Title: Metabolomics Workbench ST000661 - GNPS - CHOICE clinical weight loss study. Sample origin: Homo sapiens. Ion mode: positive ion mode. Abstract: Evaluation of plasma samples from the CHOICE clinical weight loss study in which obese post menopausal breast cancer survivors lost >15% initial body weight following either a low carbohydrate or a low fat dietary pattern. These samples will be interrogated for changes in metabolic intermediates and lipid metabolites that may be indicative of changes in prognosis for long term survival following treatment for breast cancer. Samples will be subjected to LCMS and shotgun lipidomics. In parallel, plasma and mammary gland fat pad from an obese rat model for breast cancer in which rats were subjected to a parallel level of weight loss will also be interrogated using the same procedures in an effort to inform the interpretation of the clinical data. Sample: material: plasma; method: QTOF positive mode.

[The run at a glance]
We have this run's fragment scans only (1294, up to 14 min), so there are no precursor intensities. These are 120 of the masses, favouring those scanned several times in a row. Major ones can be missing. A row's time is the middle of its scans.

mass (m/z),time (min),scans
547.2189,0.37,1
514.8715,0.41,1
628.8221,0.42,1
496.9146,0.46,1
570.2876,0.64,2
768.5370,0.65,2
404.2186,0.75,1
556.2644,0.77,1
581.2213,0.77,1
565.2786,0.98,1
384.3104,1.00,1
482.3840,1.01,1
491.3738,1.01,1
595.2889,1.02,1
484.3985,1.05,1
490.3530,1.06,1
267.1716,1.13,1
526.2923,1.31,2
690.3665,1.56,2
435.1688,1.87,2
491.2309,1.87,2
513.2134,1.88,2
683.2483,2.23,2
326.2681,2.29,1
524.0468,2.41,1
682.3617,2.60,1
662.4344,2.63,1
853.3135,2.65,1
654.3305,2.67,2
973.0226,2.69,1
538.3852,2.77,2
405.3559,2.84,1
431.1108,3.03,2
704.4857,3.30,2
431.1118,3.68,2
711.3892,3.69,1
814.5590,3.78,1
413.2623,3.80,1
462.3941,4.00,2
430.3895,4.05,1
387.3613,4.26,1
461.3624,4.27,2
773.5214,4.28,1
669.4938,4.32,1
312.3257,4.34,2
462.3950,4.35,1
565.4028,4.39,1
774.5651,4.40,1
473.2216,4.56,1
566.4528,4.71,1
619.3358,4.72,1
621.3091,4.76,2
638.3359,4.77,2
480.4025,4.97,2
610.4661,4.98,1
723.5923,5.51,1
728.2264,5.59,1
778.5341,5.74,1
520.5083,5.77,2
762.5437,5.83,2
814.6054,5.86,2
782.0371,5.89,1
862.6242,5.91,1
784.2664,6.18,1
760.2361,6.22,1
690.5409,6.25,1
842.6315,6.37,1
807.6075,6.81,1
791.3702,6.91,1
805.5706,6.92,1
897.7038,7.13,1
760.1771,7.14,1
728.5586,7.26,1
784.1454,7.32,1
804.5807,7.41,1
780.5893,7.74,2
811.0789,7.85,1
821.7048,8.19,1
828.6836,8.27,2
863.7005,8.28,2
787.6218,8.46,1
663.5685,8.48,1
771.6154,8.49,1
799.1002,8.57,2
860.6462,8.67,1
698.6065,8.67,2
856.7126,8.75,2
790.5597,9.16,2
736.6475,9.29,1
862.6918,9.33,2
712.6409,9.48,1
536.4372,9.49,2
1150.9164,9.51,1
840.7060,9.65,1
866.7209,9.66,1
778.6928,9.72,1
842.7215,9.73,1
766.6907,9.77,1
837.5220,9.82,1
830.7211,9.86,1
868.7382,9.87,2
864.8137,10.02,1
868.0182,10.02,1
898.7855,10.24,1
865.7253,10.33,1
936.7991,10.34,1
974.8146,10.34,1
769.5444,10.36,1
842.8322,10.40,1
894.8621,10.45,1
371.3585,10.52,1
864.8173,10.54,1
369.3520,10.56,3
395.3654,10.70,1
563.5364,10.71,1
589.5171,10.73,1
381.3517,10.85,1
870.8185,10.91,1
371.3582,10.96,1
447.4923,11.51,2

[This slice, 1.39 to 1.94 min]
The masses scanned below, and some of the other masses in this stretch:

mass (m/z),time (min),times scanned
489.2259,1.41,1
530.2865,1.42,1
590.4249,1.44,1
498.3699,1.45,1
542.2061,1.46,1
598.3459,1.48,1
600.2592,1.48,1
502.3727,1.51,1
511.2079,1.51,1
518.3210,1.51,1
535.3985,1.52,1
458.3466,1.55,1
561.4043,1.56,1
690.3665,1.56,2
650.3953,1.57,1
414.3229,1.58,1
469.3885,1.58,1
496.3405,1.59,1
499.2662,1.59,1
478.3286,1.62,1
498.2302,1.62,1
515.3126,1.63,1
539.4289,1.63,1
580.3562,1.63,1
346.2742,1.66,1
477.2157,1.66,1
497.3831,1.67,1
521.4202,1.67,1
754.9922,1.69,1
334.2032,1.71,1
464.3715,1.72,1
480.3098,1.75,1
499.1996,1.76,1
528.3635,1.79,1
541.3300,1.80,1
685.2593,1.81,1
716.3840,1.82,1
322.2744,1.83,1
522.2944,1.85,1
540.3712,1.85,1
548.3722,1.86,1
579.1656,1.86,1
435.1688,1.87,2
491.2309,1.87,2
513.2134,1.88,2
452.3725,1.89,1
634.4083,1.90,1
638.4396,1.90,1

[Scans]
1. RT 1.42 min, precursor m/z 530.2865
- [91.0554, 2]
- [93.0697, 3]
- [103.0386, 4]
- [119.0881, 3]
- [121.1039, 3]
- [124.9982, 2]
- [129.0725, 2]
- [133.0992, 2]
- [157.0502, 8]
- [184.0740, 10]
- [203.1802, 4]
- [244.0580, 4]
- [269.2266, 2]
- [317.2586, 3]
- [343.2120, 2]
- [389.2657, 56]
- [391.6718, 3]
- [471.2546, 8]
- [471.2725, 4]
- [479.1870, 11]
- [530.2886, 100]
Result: Ion formula probably C26H45NO8P+. Another ion of the same compound would help confirm this.

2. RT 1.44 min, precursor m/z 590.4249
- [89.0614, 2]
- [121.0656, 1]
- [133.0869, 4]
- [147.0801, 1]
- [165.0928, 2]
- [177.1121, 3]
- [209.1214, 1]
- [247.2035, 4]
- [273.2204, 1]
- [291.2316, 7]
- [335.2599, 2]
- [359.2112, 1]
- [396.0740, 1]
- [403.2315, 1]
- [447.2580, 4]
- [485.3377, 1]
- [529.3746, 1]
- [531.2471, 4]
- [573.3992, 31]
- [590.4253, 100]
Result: Ion C31H60NO9+, likely [M+NH4]+ of C31H56O9; structure open.
Candidates for C31H56O9 [M+NH4]+, with the chance of each:
0.43 CCCCCCCCCc1ccc(OCCOCCOCCOCCOCCOCCOCCOCCO)cc1
0.11 CCCCCCC(C)(C)c1ccc(OCCOCCOCCOCCOCCOCCOCCOCCO)cc1
0.04 CCCCC(CCCC)c1ccc(OCCOCCOCCOCCOCCOCCOCCOCCO)cc1
0.04 CCC(C)CCC(CC)c1ccc(OCCOCCOCCOCCOCCOCCOCCOCCO)cc1
0.38 not listed

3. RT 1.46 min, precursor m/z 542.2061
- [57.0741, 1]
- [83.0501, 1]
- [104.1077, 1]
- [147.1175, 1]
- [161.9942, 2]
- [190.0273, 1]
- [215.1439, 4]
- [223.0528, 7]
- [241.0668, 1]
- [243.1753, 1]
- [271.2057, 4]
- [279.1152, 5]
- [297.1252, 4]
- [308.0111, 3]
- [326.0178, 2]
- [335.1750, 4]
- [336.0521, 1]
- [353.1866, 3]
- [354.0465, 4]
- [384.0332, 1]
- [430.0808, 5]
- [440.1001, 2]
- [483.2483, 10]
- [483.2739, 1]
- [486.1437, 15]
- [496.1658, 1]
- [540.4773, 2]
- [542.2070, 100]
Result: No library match. No confident formula. Losses from the precursor: C4H8 to 486.1437. Small ions: 147.1175 C11H15+, 104.1077 C5H14NO+.

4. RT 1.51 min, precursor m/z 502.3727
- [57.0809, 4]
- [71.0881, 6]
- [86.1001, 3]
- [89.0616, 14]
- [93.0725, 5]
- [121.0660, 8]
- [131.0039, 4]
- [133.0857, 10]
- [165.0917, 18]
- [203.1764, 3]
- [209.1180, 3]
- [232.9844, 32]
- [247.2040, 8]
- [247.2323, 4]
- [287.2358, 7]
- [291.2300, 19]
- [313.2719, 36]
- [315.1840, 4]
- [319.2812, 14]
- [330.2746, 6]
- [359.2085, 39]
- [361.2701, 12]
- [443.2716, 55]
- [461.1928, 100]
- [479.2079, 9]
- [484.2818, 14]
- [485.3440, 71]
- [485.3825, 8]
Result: Ion formula probably C27H52NO7+. This scan alone may not settle the call.

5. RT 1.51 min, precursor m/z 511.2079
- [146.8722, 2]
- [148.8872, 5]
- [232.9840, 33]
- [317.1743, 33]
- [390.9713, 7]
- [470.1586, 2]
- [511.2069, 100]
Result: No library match. Tentative formulas, best first: C25H36O9P+ 0.24; C30H32NaO6+ 0.08.

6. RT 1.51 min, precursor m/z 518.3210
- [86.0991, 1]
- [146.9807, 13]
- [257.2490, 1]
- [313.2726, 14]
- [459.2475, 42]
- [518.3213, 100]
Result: A weak lead: LPC 16:0, C24H50NO7P, [M+Na]+.

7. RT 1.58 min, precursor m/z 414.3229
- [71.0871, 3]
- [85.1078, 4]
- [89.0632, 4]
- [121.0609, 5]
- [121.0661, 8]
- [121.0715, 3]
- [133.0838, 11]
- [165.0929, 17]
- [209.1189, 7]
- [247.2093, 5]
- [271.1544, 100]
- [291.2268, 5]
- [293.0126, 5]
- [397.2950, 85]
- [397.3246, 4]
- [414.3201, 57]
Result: Ion formula probably C23H44NO5+. This scan alone may not settle the call.
Candidates for C23H40O5 [M+NH4]+, with the chance of each:
0.26 CCCCCCC(C)(C)c1ccc(OCCOCCOCCOCCO)cc1
0.06 nonoxynol 4, CCCCCCCCCc1ccc(OCCOCCOCCOCCO)cc1
0.68 not listed

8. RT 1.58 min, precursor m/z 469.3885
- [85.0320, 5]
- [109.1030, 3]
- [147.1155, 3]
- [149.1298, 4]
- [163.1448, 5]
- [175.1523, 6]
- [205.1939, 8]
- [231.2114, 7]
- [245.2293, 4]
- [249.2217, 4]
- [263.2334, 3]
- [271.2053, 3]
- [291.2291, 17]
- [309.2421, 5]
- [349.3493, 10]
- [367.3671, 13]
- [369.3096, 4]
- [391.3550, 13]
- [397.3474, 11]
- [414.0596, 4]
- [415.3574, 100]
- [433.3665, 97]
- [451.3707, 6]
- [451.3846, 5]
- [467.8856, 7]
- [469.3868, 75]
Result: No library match. Tentative formulas, best first: C28H53O5+ 0.69. The first would be C28H52O5 as [M+H]+. Losses from the precursor: 3 H2O to 415.3574.

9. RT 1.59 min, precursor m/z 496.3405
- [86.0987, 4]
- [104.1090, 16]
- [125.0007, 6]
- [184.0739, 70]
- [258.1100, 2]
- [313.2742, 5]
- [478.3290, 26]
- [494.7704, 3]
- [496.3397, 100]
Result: Appears at about the same time as scan 6, and the two masses fit one molecule, C24H50NO7P, as [M+Na]+ there and [M+H]+ here. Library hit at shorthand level: LPC 16:0 | C24H50NO7P | [M+H]+.

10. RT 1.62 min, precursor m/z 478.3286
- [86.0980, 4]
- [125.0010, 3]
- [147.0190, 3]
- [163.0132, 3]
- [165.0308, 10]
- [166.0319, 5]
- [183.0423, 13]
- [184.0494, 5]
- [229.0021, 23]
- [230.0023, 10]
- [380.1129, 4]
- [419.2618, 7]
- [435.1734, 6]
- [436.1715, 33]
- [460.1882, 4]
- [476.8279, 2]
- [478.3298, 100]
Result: Ion formula probably C24H49NO6P+.

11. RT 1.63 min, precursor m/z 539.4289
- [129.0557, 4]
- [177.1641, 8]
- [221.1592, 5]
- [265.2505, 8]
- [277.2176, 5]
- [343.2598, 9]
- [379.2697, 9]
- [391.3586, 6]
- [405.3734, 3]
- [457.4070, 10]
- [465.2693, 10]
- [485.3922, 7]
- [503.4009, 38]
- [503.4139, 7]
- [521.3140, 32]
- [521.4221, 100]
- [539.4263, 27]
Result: Ion formula probably C32H59O6+. This scan alone may not settle the call.
Candidates for C32H58O6 [M+H]+, with the chance of each:
0.10 13,20-dioxodotriacontanedioic acid, O=C(O)CCCCCCCCCCCC(=O)CCCCCCC(=O)CCCCCCCCCCCC(=O)O
0.90 not listed

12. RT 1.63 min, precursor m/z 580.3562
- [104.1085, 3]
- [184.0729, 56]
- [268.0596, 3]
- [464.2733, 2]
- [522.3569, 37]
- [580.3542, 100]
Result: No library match. Tentative formulas, best first: C28H51N3NaO8+ 0.26.

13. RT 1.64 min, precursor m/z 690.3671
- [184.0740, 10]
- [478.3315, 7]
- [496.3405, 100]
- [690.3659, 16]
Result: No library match. Tentative formulas, best first: C33H56NO14+ 0.10.

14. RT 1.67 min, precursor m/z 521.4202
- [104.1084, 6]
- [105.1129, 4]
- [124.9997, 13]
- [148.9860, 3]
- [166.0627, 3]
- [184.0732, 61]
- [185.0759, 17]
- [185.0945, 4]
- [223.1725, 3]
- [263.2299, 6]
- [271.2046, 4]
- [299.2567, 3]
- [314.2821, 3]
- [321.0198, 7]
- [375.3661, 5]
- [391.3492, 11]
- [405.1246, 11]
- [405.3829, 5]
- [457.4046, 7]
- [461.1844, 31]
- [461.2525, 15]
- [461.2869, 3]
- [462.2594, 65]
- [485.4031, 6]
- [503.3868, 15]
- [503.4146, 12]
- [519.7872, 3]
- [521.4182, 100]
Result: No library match. No confident formula. Losses from the precursor: CH2O2 + H2O to 457.4046. Small ions: 105.1129 C3H13N4+.

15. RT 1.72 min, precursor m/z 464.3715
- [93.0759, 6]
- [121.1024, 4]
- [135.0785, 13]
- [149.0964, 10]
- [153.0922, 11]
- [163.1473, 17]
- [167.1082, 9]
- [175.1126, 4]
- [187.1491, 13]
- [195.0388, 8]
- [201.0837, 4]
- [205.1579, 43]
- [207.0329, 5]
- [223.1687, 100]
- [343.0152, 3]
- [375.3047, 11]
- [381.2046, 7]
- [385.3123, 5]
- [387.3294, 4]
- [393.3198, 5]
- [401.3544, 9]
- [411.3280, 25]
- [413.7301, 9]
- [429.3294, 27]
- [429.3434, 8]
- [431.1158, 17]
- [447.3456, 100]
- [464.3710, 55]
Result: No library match. No confident formula. Losses from the precursor: NH3 to 447.3456. Small ions: 149.0964 C10H13O+.

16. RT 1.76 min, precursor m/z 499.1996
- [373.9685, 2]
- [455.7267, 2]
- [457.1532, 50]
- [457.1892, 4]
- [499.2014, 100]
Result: Ion formula probably C22H38NaO7P2+. Another ion of the same compound would help confirm this.

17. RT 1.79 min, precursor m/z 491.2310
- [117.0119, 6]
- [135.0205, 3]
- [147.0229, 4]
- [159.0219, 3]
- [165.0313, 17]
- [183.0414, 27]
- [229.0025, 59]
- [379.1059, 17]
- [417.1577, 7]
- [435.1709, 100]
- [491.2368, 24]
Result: Ion formula probably C23H41O7P2+.

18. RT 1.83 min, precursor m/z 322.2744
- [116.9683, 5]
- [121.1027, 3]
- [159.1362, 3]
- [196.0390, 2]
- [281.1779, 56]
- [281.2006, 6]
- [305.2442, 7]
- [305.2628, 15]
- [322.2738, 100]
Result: Ion formula C20H36NO2+; adduct and structure open. This scan alone may not settle the call.

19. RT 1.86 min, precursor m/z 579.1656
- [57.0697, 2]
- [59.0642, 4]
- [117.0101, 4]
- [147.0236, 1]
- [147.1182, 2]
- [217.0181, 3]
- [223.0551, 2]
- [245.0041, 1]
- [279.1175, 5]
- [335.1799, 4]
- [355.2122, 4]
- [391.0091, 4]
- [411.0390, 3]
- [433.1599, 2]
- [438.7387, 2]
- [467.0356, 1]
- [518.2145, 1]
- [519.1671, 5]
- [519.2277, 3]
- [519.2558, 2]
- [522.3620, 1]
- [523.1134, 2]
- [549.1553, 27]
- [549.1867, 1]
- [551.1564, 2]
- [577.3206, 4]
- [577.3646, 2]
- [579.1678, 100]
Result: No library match. No confident formula. Losses from the precursor: CH2O to 549.1553. Small ions: 57.0697 C4H9+.

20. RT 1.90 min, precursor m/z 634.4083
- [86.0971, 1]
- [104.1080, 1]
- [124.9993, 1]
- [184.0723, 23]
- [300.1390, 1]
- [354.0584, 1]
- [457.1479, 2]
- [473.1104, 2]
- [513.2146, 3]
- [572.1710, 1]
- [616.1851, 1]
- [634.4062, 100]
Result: Ion formula probably C32H61NO9P+. This scan alone may not settle the call.

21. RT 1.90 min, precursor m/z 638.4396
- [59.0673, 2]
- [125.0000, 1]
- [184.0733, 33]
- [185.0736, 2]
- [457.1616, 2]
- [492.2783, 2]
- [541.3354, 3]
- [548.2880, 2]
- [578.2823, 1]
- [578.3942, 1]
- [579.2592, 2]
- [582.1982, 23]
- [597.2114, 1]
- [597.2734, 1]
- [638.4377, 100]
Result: Likely the lipid PS O-26:0 (C32H64NO9P, [M+H]+). This scan alone may not settle the call.

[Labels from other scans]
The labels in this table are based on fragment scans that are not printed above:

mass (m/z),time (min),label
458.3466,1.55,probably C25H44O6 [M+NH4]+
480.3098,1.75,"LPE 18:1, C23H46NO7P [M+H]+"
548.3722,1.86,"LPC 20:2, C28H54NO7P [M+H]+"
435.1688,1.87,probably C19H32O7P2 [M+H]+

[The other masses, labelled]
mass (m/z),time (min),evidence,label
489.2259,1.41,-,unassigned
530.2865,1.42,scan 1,tentatively C26H45NO8P+
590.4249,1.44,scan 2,probably C31H56O9 [M+NH4]+
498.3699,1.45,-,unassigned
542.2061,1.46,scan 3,unassigned
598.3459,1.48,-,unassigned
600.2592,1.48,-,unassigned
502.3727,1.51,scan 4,tentatively C27H52NO7+
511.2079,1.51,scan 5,unassigned
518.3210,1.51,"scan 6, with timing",probably [M+Na]+ of the molecule that gives 496.3405 (putatively LPC 16:0)
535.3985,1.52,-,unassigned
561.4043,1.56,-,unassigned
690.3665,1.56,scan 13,unassigned
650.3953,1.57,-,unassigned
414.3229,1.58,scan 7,tentatively C23H44NO5+
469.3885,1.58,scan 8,unassigned
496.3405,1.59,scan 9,"putatively LPC 16:0, C24H50NO7P [M+H]+"
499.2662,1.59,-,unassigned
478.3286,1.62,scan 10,tentatively C24H49NO6P+
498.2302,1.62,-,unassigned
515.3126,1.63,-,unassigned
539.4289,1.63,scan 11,tentatively C32H59O6+
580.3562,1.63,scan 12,unassigned
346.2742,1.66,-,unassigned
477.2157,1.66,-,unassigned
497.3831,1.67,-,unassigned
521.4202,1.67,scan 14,unassigned
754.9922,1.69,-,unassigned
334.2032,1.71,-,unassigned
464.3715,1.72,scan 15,unassigned
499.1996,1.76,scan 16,tentatively C22H38NaO7P2+
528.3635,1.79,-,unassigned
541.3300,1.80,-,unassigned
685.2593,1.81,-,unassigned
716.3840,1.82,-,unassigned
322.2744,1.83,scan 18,probably C20H36NO2+
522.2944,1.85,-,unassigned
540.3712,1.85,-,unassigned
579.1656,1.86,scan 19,unassigned
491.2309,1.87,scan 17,tentatively C23H41O7P2+
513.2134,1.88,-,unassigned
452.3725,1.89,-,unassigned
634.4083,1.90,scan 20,tentatively C32H61NO9P+
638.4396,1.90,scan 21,"likely PS O-26:0, C32H64NO9P [M+H]+"

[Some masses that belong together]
- At 1.59 min, 2 masses probably come from one molecule, putatively LPC 16:0 (C24H50NO7P): 496.3405 [M+H]+ and 518.3210 [M+Na]+.